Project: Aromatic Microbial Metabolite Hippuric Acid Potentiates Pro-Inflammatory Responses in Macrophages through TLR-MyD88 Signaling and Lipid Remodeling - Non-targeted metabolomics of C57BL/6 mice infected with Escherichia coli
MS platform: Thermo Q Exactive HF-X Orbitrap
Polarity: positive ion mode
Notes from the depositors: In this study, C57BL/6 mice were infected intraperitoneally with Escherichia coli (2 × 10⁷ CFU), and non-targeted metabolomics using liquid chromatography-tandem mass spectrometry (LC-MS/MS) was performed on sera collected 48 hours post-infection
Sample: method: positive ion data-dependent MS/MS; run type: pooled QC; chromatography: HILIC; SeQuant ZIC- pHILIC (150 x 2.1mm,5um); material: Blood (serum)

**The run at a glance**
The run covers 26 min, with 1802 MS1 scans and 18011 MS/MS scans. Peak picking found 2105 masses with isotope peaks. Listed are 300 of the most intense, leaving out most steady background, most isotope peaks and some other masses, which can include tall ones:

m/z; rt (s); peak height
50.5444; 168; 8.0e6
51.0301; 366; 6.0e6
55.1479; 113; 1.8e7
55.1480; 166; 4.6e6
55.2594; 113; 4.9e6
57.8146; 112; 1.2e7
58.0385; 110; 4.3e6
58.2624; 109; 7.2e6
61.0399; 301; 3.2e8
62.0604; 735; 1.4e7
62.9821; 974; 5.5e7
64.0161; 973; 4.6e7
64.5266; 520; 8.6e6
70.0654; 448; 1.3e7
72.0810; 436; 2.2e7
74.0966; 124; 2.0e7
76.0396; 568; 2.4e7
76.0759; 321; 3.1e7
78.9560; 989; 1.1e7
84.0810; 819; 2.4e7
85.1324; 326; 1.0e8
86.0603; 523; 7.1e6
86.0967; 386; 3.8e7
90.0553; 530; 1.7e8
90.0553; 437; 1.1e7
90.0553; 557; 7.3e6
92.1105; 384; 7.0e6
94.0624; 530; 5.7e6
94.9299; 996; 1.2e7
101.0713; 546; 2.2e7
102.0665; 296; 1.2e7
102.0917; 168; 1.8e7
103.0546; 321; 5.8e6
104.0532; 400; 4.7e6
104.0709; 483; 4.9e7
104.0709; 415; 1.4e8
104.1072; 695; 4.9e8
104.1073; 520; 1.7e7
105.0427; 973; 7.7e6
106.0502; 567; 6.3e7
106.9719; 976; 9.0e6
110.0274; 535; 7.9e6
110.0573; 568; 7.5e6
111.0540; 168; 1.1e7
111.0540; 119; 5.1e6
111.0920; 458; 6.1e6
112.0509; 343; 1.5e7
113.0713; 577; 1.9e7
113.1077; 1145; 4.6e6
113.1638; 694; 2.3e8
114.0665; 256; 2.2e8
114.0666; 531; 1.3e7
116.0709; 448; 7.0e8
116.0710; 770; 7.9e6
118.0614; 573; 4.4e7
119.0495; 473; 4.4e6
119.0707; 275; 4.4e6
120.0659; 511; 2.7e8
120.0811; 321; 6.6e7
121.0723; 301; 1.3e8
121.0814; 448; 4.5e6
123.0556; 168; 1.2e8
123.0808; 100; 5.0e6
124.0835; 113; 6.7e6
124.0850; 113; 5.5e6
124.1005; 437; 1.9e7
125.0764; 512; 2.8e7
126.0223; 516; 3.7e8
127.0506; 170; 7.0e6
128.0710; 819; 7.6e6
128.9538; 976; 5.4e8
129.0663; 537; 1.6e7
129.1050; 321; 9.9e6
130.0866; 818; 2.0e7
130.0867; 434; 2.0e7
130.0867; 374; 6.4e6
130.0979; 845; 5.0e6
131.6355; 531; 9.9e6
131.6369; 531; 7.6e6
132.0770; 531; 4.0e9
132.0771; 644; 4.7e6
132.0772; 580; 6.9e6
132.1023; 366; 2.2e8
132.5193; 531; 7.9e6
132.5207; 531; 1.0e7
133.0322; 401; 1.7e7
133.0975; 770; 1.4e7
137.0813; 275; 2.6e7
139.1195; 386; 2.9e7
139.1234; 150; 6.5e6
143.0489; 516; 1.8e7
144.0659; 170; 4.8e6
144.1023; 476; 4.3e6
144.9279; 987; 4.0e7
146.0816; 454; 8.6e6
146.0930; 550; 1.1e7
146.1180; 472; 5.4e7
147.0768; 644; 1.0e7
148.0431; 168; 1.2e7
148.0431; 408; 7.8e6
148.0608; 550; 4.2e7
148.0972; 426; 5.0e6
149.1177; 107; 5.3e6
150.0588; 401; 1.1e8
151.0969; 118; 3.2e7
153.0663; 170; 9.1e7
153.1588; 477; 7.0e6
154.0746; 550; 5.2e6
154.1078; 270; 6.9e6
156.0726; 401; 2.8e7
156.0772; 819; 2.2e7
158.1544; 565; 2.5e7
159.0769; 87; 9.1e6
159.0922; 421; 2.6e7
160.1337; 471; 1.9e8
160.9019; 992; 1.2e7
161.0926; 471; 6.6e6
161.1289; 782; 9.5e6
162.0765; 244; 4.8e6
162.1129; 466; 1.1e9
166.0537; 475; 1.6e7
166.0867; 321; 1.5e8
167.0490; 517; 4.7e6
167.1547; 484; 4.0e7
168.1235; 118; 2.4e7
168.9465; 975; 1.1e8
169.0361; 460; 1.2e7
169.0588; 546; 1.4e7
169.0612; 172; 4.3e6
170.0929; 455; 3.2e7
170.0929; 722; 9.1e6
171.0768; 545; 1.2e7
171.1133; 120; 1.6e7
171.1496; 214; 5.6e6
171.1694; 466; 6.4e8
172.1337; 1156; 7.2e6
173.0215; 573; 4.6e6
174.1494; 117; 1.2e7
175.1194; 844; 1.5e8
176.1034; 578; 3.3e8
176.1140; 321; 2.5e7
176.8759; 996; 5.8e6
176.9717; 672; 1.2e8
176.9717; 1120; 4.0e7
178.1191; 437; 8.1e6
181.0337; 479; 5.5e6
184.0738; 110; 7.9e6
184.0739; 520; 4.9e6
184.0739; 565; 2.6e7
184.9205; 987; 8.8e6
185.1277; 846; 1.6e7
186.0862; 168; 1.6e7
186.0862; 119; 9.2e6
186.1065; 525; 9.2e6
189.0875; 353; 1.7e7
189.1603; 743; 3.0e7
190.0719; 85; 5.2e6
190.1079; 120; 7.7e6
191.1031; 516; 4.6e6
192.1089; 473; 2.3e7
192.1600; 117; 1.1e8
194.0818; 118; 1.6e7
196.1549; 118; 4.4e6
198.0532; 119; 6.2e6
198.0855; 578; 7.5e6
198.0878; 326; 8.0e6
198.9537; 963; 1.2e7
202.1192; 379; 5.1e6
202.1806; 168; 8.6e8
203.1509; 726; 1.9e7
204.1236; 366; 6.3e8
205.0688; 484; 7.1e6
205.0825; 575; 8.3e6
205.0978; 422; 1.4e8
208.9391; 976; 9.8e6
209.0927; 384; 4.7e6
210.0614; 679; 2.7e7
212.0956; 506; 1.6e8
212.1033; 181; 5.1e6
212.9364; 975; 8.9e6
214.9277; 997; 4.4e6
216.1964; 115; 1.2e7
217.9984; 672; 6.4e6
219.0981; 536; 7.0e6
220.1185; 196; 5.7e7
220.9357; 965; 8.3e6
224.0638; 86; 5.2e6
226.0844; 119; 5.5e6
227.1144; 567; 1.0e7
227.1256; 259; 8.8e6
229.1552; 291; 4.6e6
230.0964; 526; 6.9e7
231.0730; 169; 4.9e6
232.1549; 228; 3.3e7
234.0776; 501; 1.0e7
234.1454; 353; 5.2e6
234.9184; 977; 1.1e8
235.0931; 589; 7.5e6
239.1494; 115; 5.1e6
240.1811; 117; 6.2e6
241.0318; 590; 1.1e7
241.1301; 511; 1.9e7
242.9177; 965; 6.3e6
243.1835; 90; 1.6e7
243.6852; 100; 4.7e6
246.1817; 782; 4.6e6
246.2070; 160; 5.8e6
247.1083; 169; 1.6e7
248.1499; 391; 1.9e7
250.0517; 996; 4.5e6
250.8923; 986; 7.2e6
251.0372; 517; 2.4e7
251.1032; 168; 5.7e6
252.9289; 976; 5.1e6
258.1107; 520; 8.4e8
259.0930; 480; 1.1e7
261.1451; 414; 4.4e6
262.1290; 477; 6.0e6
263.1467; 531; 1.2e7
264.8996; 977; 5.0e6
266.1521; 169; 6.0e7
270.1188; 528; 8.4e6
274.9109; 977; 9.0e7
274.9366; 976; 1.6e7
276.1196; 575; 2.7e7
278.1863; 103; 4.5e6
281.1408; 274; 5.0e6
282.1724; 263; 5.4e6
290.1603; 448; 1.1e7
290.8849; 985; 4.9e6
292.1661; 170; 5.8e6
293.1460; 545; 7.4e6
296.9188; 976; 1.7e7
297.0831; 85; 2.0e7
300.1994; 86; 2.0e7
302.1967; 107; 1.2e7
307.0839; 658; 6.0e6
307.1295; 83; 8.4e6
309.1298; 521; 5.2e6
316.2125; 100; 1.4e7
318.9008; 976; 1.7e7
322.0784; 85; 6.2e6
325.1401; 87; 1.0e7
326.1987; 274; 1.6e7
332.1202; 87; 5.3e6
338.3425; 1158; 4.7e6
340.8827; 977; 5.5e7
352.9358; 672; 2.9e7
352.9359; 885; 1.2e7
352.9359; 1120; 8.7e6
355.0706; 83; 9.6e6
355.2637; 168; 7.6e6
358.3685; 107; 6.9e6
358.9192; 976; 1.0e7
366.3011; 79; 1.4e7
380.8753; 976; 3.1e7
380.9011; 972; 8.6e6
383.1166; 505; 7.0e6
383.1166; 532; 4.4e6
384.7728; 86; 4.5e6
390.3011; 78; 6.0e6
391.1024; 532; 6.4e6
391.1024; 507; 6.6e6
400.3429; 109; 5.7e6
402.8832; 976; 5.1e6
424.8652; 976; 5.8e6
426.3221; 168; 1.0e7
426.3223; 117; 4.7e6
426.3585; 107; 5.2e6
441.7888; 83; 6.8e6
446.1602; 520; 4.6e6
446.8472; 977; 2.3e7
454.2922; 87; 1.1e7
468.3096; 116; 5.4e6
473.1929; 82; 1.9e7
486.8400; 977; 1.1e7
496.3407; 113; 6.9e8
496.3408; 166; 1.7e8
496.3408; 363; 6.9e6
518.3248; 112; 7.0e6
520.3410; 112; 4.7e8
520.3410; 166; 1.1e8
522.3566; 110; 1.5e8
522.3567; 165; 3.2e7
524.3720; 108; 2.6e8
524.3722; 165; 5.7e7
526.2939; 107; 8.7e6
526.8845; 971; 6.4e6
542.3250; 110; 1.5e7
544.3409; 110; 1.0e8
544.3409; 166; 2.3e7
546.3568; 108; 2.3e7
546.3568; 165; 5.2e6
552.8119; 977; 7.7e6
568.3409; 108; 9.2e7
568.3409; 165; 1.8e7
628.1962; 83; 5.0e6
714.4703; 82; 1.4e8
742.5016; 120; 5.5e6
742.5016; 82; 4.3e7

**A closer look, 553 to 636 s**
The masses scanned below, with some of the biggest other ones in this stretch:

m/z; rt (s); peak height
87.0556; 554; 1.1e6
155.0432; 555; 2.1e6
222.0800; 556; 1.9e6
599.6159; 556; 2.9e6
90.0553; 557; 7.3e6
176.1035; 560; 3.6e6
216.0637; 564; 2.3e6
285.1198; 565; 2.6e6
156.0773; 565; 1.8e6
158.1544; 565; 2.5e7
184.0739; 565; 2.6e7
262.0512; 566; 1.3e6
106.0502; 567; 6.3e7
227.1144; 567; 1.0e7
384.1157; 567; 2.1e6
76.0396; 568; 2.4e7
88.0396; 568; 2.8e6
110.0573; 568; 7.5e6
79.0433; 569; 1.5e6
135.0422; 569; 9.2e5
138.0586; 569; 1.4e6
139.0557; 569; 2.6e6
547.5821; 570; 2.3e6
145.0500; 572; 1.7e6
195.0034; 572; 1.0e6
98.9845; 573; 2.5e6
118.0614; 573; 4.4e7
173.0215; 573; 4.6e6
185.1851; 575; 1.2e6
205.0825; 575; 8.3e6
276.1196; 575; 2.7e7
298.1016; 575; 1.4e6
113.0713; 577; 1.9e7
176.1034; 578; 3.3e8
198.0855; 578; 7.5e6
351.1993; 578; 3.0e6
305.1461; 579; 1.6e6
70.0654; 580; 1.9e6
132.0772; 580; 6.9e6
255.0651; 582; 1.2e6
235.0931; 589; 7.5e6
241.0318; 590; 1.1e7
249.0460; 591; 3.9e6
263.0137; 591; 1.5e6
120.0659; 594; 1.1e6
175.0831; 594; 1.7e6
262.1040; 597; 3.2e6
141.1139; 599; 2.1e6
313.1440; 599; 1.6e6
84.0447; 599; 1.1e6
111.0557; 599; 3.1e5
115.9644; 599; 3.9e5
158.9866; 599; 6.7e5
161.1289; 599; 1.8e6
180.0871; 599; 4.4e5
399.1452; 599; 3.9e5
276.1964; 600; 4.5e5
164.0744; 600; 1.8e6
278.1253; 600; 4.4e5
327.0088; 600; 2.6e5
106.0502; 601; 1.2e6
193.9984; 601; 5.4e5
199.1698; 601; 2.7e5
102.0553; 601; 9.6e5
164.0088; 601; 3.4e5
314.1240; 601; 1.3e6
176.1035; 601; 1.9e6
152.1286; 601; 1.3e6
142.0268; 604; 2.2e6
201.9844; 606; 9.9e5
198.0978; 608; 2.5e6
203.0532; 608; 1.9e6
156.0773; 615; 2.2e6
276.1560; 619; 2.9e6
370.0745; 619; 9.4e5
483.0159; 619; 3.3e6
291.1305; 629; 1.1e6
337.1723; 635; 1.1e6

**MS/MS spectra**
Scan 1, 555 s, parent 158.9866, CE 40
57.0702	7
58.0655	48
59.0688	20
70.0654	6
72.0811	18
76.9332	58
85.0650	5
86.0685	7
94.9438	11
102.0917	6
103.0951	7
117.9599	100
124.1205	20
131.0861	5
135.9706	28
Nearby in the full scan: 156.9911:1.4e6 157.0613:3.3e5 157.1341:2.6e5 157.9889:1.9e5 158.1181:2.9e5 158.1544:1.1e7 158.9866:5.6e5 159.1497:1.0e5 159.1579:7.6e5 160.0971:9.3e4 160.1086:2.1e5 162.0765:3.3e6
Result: Reads as inorganic or metal-containing ion. (p = 0.80) The spectrum may be mixed.

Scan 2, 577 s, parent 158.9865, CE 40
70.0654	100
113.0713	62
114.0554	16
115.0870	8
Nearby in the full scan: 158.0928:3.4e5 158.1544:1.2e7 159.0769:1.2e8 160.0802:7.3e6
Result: No annotation. The spectrum may be mixed.

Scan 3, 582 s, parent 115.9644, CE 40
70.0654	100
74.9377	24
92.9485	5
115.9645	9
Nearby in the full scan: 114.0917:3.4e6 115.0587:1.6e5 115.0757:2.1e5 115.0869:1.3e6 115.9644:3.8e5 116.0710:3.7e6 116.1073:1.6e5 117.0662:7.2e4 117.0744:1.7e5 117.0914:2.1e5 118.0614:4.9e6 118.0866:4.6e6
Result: Reads as inorganic or metal-containing ion. This scan alone may not settle the call. (p = 0.75) The spectrum may be mixed.

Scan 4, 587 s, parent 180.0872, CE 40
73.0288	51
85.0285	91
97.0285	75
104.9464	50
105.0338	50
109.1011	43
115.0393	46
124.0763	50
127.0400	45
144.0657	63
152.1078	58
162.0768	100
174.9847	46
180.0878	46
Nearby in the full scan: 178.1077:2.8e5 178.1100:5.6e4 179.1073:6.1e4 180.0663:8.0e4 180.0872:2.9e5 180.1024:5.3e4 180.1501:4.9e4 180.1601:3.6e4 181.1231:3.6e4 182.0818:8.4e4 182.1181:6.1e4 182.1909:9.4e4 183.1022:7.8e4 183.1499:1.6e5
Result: The ion is C6H14NO5+. (p = 0.98).
Possible structures for C6H13NO5 [M+H]+ (probability): Glucosamine, NC1C(O)OC(CO)C(O)C1O (0.29); 2-amino-3,4,5,6-tetrahydroxyhexanal, NC(C=O)C(O)C(O)C(O)CO (0.12); Scyllo-inosamine, NC1C(O)C(O)C(O)C(O)C1O (0.09); Fructosamine, NCC1(O)OCC(O)C(O)C1O (0.08); Kanosamine, NC(C(O)C=O)C(O)C(O)CO (0.05); none of these (0.37)
Fragment ions: 73.0288: C3H5O2+; 85.0285: C4H5O2+; 97.0285: C5H5O2+; 115.0393: C5H7O3+; 127.0400: C6H7O3+ (loss of 2 H2O + NH3); 144.0657: C6H10NO3+ (loss of 2 H2O); 162.0768: C6H12NO4+ (loss of H2O); 180.0878: C6H14NO5+ precursor

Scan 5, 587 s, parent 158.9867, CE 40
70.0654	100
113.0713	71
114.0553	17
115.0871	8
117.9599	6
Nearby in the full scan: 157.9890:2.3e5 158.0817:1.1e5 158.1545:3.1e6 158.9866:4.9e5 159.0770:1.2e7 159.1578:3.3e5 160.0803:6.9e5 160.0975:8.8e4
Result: Unknown. The spectrum may be mixed.

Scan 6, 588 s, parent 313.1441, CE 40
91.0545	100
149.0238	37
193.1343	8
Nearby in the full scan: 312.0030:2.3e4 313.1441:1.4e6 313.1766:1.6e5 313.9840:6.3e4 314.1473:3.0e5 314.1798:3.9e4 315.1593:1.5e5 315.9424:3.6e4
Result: Likely Benzyl butyl phthalate, CCCCOC(=O)c1ccccc1C(=O)OCc1ccccc1 or a close isomer (C19H20O4, [M+H]+). (p = 0.86). Likely class: Benzene and substituted derivatives.
Fragment ions: 91.0545: C7H7+; 149.0238: C8H5O3+

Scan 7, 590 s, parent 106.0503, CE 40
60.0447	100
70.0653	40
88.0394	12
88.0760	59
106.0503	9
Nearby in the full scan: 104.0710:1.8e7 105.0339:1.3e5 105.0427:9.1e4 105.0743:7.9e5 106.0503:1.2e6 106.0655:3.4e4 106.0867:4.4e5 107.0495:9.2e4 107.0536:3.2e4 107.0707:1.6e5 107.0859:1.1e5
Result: The ion is C3H8NO3+. (p = 1.00). Likely class: Carboxylic acids and derivatives. May be an in-source fragment.
Fragment ions: 60.0447: C2H6NO+ (loss of CH2O2); 88.0394: C3H6NO2+ (loss of H2O); 106.0503: C3H8NO3+ precursor

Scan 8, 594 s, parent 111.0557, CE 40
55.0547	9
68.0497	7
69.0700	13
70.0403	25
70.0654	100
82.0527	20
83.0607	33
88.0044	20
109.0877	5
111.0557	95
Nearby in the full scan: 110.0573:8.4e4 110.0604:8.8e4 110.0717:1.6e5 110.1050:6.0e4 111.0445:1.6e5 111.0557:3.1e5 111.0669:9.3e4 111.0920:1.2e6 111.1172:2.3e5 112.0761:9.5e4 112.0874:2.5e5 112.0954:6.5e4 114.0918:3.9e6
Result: C5H7N2O+; most likely C5H6N2O as [M+H]+. No structure assigned. The spectrum may be mixed.

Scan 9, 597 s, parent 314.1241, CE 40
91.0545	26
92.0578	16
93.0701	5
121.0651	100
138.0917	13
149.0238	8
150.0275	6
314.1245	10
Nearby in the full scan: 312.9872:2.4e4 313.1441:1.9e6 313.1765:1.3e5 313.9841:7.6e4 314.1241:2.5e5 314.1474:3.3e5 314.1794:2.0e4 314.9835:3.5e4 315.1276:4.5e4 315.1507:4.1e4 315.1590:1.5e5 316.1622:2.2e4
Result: Tentatively Tyramine glucuronide, NCCc1ccc(OC2OC(C(=O)O)C(O)C(O)C2O)cc1 or a related isomer (C14H19NO7, [M+H]+). (p = 0.60) Likely class: Organooxygen compounds. The spectrum may be mixed.
Possible structures for C14H19NO7 [M+H]+ (probability): Tyramine glucuronide, NCCc1ccc(OC2OC(C(=O)O)C(O)C(O)C2O)cc1 (0.15); none of these (0.85)
Fragment ions: 91.0545: C7H7+; 93.0701: C7H9+; 121.0651: C8H9O+; 138.0917: C8H12NO+; 149.0238: C8H5O3+; 314.1245: C14H20NO7+ precursor

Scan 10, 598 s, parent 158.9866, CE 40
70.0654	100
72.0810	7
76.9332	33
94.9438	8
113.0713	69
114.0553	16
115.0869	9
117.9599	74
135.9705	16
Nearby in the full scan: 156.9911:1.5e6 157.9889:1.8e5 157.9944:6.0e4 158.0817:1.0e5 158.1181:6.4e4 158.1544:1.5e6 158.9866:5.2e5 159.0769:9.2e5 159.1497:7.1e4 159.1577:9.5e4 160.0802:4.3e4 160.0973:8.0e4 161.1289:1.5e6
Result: Probably not a sample metabolite as such: chromium adduct ion, CrC3H6N3Na+. This scan alone may not settle the call. (p = 0.70) The spectrum may be mixed.

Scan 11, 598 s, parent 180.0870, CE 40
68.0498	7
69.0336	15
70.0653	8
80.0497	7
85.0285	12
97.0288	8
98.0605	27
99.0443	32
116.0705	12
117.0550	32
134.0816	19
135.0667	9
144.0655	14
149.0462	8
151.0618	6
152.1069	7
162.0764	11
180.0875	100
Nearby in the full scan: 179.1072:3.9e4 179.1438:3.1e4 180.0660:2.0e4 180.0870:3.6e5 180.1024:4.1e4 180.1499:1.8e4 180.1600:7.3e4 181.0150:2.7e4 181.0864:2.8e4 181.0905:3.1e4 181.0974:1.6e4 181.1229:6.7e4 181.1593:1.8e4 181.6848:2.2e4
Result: C6H14NO5+; most likely C6H13NO5 as [M+H]+. No structure assigned. (p = 0.95). Likely class: Carboxylic acids and derivatives.
Possible structures for C6H13NO5 [M+H]+ (probability): 2-amino-4,5-dihydroxy-4-(hydroxymethyl)pentanoic acid, NC(CC(O)(CO)CO)C(=O)O (0.04); NC(C(=O)O)C(O)CC(O)CO (in silico) (0.03); 2-amino-4,5,6-trihydroxyhexanoic acid, NC(CC(O)C(O)CO)C(=O)O (in silico) (0.03); none of these (0.90)
Fragment ions: 68.0498: C4H6N+; 69.0336: C4H5O+; 70.0653: C4H8N+; 80.0497: C5H6N+; 85.0285: C4H5O2+; 97.0288: C5H5O2+; 98.0605: C5H8NO+; 99.0443: C5H7O2+; 116.0705: C5H10NO2+ (loss of CH2O2 + H2O); 117.0550: C5H9O3+ (loss of CH5NO2); 134.0816: C5H12NO3+ (loss of CH2O2); 144.0655: C6H10NO3+ (loss of 2 H2O); 162.0764: C6H12NO4+ (loss of H2O); 180.0875: C6H14NO5+ precursor

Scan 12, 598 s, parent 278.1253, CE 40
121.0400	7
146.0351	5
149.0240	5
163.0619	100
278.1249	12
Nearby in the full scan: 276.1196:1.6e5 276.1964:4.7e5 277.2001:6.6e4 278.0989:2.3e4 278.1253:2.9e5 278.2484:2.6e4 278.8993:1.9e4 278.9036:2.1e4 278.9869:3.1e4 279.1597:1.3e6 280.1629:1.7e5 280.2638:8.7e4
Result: [M+H]+ of C12H15N5O3, probably Queuine, Nc1nc2[nH]cc(CNC3C=CC(O)C3O)c2c(=O)[nH]1. (p = 0.83). Likely class: Pyrrolopyrimidines.
Possible structures for C12H15N5O3 [M+H]+ (probability): Queuine, Nc1nc2[nH]cc(CNC3C=CC(O)C3O)c2c(=O)[nH]1 (0.83); none of these (0.17)
Fragment ions: 121.0400: C6H5N2O+; 146.0351: C7H4N3O+; 149.0240: C8H5O3+; 163.0619: C7H7N4O+ (piece *Cc1c[nH]c2nc(N)[nH]c(=O)c12); 278.1249: C12H16N5O3+ precursor

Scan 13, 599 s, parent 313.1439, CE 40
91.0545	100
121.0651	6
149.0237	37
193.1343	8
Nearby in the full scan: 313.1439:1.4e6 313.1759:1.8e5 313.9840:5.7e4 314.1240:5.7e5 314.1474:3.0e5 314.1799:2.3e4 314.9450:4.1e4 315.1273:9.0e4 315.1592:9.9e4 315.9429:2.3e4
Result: Likely Benzyl butyl phthalate, CCCCOC(=O)c1ccccc1C(=O)OCc1ccccc1 or a close isomer (C19H20O4, [M+H]+). (p = 0.85). Likely class: Benzene and substituted derivatives.
Fragment ions: 91.0545: C7H7+; 121.0651: C8H9O+; 149.0237: C8H5O3+

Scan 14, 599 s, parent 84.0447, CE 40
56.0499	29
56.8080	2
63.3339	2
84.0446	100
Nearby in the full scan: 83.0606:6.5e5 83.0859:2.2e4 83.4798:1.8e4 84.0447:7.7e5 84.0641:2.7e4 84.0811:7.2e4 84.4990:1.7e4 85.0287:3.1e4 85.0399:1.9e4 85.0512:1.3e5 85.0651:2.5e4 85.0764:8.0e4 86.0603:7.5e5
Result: The ion is C4H6NO+. This scan alone may not settle the call. (p = 0.95).
Possible structures for C4H5NO [M+H]+ (probability): allyl isocyanate, C=CCN=C=O (0.06); 3-methylideneazetidin-2-one, C=C1CNC1=O (0.04); 3-ethenylaziridin-2-one, C=CC1NC1=O (0.03); none of these (0.87)
Fragment ions: 56.0499: C3H6N+ (loss of CO); 84.0446: C4H6NO+ precursor

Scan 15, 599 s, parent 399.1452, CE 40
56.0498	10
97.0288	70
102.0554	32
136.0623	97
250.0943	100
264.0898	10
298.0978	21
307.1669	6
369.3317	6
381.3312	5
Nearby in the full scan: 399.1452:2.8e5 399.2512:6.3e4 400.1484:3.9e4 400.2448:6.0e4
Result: [M+H]+, C15H22N6O5S, C[S+](CCC(N)C(=O)[O-])CC1OC(n2cnc3c(N)ncnc32)C(O)C1O, S-adenosyl-L-methionine [level 2]. Class: Nucleosides, nucleotides, and analogues / 5-deoxyribonucleosides.
Fragment ions: 97.0288: C5H5O2+; 102.0554: C4H8NO2+; 136.0623: C5H6N5+ protonated adenine; 250.0943: C10H12N5O3+ (piece *CC1OC(n2cnc3c(N)ncnc32)C(O)C1O); 298.0978: C11H16N5O3S+

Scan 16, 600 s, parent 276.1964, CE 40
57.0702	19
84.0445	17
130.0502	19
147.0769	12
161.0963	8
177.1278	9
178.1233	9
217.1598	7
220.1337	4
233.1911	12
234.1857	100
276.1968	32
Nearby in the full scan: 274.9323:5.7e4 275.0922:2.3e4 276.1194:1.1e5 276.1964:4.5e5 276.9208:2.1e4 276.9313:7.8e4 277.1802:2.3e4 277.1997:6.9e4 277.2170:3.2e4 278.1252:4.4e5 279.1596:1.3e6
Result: The ion is C17H26NO2+. (p = 0.93).
Fragment ions: 57.0702: C4H9+; 84.0445: C4H6NO+; 161.0963: C11H13O+; 177.1278: C12H17O+ (loss of C5H9NO); 178.1233: C11H16NO+ (loss of C6H10O); 217.1598: C15H21O+ (loss of C2H5NO); 220.1337: C13H18NO2+ (loss of C4H8); 233.1911: C16H25O+ (loss of HNCO); 234.1857: C15H24NO+ (loss of C2H2O); 276.1968: C17H26NO2+ precursor

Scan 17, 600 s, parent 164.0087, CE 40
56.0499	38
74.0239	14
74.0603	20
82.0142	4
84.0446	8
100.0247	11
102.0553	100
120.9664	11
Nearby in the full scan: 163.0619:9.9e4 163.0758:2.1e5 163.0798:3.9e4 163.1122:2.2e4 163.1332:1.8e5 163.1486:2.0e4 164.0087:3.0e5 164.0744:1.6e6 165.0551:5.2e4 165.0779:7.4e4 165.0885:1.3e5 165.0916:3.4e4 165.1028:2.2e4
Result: No annotation. The spectrum may be mixed.

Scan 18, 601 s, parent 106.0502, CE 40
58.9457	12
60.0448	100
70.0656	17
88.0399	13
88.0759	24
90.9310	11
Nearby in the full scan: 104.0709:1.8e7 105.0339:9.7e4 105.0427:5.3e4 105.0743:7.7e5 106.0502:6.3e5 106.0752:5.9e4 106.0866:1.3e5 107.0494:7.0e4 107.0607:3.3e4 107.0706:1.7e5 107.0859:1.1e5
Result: The ion is C3H8NO3+. (p = 1.00). Likely class: Carboxylic acids and derivatives. May be an in-source fragment.
Fragment ions: 60.0448: C2H6NO+ (loss of CH2O2); 88.0399: C3H6NO2+ (loss of H2O)

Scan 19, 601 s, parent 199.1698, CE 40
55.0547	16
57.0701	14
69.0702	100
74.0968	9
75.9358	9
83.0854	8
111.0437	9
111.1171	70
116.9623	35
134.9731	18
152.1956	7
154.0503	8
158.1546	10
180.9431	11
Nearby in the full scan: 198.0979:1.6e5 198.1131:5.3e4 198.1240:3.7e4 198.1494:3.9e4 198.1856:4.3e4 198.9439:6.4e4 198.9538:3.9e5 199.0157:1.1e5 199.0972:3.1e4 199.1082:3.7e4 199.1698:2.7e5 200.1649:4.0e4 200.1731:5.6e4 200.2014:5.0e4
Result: Ion formula probably C12H23O2+. This spectrum alone may not be enough to confirm it. (p = 0.84) The spectrum may be mixed.
Possible structures for C12H24O3 [M+H-H2O]+ (probability): CC(C)C(=O)OCC(C)(C)C(O)C(C)C (0.12); none of these (0.88)
Fragment ions: 55.0547: C4H7+; 57.0701: C4H9+; 69.0702: C5H9+; 83.0854: C6H11+; 111.1171: C8H15+ (loss of C4H8O2)

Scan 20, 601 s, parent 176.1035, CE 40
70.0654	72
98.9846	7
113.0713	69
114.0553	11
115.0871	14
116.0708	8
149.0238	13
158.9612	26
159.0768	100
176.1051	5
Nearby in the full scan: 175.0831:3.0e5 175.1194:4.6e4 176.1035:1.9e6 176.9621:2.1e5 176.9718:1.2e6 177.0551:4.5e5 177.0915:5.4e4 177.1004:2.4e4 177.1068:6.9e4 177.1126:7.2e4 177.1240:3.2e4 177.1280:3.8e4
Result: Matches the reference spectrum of Citrulline. Formula C6H13N3O3, ion [M+H]+, structure NC(=O)NCCCC(N)C(=O)O. Compound class: Carboxylic acids and derivatives.
Fragment ions: 70.0654: C4H8N+; 113.0713: C5H9N2O+ (loss of CH5NO2); 114.0553: C5H8NO2+ (loss of CH6N2O); 115.0871: C5H11N2O+ (loss of CH3NO2); 116.0708: C5H10NO2+ (piece *CCCC(N)C(=O)O); 159.0768: C6H11N2O3+ (loss of NH3); 176.1051: C6H14N3O3+ precursor

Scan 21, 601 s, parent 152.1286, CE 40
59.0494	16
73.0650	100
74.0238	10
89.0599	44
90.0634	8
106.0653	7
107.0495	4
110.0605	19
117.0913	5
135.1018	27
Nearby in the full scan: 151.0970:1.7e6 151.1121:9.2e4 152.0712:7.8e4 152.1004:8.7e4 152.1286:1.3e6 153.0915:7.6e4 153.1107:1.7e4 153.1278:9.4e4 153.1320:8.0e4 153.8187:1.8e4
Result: Tentatively 2-(2-Ethoxyethoxy)ethanol, CCOCCOCCO or a related isomer (C6H14O3, [M+NH4]+). (p = 0.52). Likely class: Organooxygen compounds.
Possible structures for C6H14O3 [M+NH4]+ (probability): 2-(2-Ethoxyethoxy)ethanol, CCOCCOCCO (0.47); none of these (0.53)
Fragment ions: 59.0494: C3H7O+; 73.0650: C4H9O+; 89.0599: C4H9O2+; 117.0913: C6H13O2+ (loss of H2O + NH3); 135.1018: C6H15O3+ (loss of NH3)

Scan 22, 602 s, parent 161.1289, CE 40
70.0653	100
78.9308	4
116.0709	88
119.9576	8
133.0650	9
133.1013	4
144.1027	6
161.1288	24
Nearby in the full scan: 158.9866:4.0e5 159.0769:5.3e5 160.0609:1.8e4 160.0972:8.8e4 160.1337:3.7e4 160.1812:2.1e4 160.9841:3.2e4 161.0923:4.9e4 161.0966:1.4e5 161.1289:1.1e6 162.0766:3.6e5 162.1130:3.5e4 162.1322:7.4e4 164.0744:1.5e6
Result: The ion is C7H17N2O2+. (p = 1.00). Likely class: Carboxylic acids and derivatives.
Fragment ions: 70.0653: C4H8N+ (loss of C3H9NO2); 116.0709: C5H10NO2+ (loss of C2H7N); 144.1027: C7H14NO2+ (loss of NH3); 161.1288: C7H17N2O2+ precursor

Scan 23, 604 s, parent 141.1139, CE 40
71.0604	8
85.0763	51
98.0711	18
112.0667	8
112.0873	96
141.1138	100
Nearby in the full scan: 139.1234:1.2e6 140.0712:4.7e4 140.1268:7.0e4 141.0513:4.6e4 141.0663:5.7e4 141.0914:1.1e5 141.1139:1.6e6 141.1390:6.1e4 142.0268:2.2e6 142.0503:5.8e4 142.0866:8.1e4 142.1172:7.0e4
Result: Likely Methenamine, C1N2CN3CN1CN(C2)C3 or a close isomer (C6H12N4, [M+H]+). (p = 0.89). Likely class: Diazinanes.
Possible structures for C6H12N4 [M+H]+ (probability): Methenamine, C1N2CN3CN1CN(C2)C3 (0.45); none of these (0.55)
Fragment ions: 71.0604: C3H7N2+ (loss of C3H6N2); 85.0763: C4H9N2+ (loss of C2H4N2); 98.0711: C4H8N3+ (loss of C2H5N); 112.0873: C5H10N3+ (loss of CH3N); 141.1138: C6H13N4+ precursor

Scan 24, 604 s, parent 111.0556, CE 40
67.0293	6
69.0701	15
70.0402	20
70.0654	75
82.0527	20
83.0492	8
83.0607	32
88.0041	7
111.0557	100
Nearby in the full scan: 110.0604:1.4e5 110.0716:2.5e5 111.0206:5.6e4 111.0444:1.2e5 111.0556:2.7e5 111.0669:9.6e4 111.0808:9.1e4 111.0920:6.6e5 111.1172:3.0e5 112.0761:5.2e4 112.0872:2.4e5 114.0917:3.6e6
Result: C5H7N2O+; most likely C5H6N2O as [M+H]+. No structure assigned. The spectrum may be mixed.

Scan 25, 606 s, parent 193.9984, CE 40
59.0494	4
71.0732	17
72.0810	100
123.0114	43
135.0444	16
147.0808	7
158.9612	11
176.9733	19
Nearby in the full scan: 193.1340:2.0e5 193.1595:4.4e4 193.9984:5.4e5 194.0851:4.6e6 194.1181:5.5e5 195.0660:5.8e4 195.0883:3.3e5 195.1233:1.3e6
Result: CH10NO6P2+; most likely CH6O6P2 as [M+NH4]+. No structure assigned. The spectrum may be mixed.

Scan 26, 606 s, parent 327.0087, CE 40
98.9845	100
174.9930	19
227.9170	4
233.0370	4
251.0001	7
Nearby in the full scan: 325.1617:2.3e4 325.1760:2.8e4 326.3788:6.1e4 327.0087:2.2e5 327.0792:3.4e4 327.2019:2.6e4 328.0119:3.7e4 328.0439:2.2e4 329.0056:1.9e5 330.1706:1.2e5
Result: Ion formula probably C9H19Cl3O4P+. (p = 0.88) Likely class: Organic phosphoric acids and derivatives.

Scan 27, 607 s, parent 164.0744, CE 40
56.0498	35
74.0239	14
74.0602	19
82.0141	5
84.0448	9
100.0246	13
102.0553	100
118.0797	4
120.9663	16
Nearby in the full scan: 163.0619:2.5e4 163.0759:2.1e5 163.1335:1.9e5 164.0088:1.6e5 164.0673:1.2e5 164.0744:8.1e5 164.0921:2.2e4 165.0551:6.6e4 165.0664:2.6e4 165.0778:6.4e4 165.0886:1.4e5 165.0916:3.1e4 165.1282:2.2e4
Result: [M]+, C6H14NO2S, C[S+](C)CCC(N)C(=O)O, S-methylmethionine [level 2]. Belongs to Organic acids and derivatives / Carboxylic acids and derivatives.
Fragment ions: 56.0498: C3H6N+; 74.0239: C2H4NO2+ (loss of C4H10S); 74.0602: C3H8NO+ (loss of C3H6OS); 84.0448: C4H6NO+; 102.0553: C4H8NO2+ (piece *CCC(N)C(=O)O)

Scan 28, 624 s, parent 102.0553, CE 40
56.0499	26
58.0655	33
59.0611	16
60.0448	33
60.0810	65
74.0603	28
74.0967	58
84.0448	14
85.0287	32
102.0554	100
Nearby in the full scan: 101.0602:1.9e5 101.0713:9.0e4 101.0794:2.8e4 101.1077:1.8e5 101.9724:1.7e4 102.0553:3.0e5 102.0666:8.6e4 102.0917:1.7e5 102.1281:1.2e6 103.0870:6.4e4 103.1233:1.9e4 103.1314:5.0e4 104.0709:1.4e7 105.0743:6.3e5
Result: The ion is C4H8NO2+. (p = 1.00) The spectrum may be mixed.
Fragment ions: 56.0499: C3H6N+ (loss of CH2O2); 58.0655: C3H8N+ (loss of CO2); 60.0448: C2H6NO+ (loss of C2H2O); 74.0603: C3H8NO+ (loss of CO); 84.0448: C4H6NO+ (loss of H2O); 85.0287: C4H5O2+ (loss of NH3); 102.0554: C4H8NO2+ precursor

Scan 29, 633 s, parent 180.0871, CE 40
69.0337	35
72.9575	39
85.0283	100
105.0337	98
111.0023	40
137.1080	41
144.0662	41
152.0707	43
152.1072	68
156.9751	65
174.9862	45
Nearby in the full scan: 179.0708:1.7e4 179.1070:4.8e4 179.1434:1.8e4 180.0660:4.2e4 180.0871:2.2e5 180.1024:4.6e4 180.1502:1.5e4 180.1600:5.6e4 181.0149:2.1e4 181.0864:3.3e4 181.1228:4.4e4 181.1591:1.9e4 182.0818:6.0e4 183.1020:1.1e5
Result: Ion formula probably C6H14NO5+.

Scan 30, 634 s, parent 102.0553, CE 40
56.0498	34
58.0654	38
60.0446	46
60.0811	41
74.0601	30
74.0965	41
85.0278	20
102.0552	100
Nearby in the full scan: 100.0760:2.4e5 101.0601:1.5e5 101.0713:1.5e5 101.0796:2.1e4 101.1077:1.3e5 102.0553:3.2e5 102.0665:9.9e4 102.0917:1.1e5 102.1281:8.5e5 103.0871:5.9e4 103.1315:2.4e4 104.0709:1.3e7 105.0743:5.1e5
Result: The ion is C4H8NO2+. (p = 1.00).
Fragment ions: 56.0498: C3H6N+ (loss of CH2O2); 58.0654: C3H8N+ (loss of CO2); 60.0446: C2H6NO+ (loss of C2H2O); 74.0601: C3H8NO+ (loss of CO); 85.0278: C4H5O2+ (loss of NH3); 102.0552: C4H8NO2+ precursor

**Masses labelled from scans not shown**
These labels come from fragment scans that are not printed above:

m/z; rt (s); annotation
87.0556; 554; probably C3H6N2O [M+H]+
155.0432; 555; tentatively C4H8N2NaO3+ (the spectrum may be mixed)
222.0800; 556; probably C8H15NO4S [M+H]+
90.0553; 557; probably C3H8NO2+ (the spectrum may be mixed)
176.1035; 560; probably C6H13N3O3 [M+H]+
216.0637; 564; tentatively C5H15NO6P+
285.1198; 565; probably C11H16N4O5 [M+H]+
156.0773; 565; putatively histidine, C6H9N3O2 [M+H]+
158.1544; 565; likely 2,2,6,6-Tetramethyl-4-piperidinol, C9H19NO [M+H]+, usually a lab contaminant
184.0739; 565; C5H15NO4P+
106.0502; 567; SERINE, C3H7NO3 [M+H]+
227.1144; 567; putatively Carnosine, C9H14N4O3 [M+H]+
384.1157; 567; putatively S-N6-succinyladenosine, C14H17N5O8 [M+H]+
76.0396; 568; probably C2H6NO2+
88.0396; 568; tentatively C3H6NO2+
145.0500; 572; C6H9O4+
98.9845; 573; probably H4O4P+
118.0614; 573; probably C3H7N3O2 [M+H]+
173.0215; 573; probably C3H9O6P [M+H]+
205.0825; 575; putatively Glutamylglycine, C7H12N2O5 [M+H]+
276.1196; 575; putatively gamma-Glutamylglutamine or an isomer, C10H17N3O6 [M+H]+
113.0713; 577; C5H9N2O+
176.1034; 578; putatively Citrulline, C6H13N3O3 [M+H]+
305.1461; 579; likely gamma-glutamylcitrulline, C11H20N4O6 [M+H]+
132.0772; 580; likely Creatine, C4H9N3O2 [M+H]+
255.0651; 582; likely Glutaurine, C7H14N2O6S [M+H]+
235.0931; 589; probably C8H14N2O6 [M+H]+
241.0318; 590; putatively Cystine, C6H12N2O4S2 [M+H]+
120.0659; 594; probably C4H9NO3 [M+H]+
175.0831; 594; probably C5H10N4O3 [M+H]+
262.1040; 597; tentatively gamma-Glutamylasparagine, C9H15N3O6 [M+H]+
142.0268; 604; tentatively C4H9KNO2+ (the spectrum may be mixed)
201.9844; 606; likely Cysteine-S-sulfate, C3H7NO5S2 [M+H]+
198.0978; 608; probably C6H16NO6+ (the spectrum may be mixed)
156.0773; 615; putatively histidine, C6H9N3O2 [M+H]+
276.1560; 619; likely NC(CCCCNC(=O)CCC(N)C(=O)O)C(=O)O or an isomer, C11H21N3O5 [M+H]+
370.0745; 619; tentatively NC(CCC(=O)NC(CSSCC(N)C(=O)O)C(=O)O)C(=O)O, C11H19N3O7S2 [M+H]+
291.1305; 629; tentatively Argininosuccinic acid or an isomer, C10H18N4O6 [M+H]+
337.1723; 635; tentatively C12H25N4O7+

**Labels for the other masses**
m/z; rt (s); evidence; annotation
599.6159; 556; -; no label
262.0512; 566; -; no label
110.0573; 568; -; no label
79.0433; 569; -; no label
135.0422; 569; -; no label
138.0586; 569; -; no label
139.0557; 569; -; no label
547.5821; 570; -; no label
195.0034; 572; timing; probably [M+Na]+ of the molecule that gives 173.0215 (C3H9O6P)
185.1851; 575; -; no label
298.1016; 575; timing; probably [M+Na]+ of the molecule that gives 276.1196 (putatively gamma-Glutamylglutamine or an isomer)
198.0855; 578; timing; probably [M+Na]+ of the molecule that gives 176.1034 (putatively Citrulline)
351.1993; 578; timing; probably [2M+H]+ of the molecule that gives 176.1034 (putatively Citrulline)
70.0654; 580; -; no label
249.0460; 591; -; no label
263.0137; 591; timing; probably [M+Na]+ of the molecule that gives 241.0318 (putatively Cystine)
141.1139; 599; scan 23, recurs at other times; likely Methenamine or an isomer, C6H12N4 [M+H]+, usually a lab contaminant (perhaps background, or a peak's tail)
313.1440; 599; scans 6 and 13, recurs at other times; likely Benzyl butyl phthalate or an isomer, C19H20O4 [M+H]+, usually a lab contaminant (perhaps background, or a peak's tail)
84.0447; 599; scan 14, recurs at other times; probably C4H6NO+ (perhaps background, or a peak's tail)
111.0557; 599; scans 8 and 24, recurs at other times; probably C5H6N2O [M+H]+ (the spectrum may be mixed) (perhaps background, or a peak's tail)
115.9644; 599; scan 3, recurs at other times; probably an inorganic or metal-containing ion (perhaps background, or a peak's tail)
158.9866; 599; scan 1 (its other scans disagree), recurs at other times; probably an inorganic or metal-containing ion (perhaps background, or a peak's tail)
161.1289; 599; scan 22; C7H17N2O2+
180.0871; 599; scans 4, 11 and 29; probably C6H13NO5 [M+H]+
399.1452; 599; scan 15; putatively S-adenosyl-L-methionine, C15H22N6O5S [M+H]+
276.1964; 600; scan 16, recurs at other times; C17H26NO2+ (perhaps background, or a peak's tail)
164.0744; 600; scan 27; putatively S-methylmethionine, C6H14NO2S [M]+
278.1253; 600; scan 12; likely Queuine, C12H15N5O3 [M+H]+
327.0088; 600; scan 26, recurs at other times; tentatively C9H19Cl3O4P+ (perhaps background, or a peak's tail)
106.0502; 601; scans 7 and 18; C3H8NO3+
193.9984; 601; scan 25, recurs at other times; probably CH6O6P2 [M+NH4]+ (the spectrum may be mixed) (perhaps background, or a peak's tail)
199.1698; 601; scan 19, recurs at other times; tentatively C12H23O2+ (the spectrum may be mixed) (perhaps background, or a peak's tail)
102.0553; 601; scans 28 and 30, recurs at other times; C4H8NO2+ (the spectrum may be mixed) (perhaps background, or a peak's tail)
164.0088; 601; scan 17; no label
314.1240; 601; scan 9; tentatively Tyramine glucuronide or an isomer, C14H19NO7 [M+H]+ (the spectrum may be mixed)
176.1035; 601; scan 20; putatively Citrulline, C6H13N3O3 [M+H]+
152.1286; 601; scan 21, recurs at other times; tentatively 2-(2-Ethoxyethoxy)ethanol or an isomer, C6H14O3 [M+NH4]+, usually a lab contaminant (perhaps background, or a peak's tail)
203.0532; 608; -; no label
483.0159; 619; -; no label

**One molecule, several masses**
- At 573 s, 2 masses probably come from one molecule, C3H9O6P: 173.0215 [M+H]+ and 195.0034 [M+Na]+.
- At 575 s, 2 masses probably come from one molecule, putatively gamma-Glutamylglutamine or an isomer (C10H17N3O6): 276.1196 [M+H]+ and 298.1016 [M+Na]+.
- At 578 s, 3 masses probably come from one molecule, putatively Citrulline (C6H13N3O3): 176.1034 [M+H]+, 198.0855 [M+Na]+ and 351.1993 [2M+H]+.
- At 590 s, 2 masses probably come from one molecule, putatively Cystine (C6H12N2O4S2): 241.0318 [M+H]+ and 263.0137 [M+Na]+.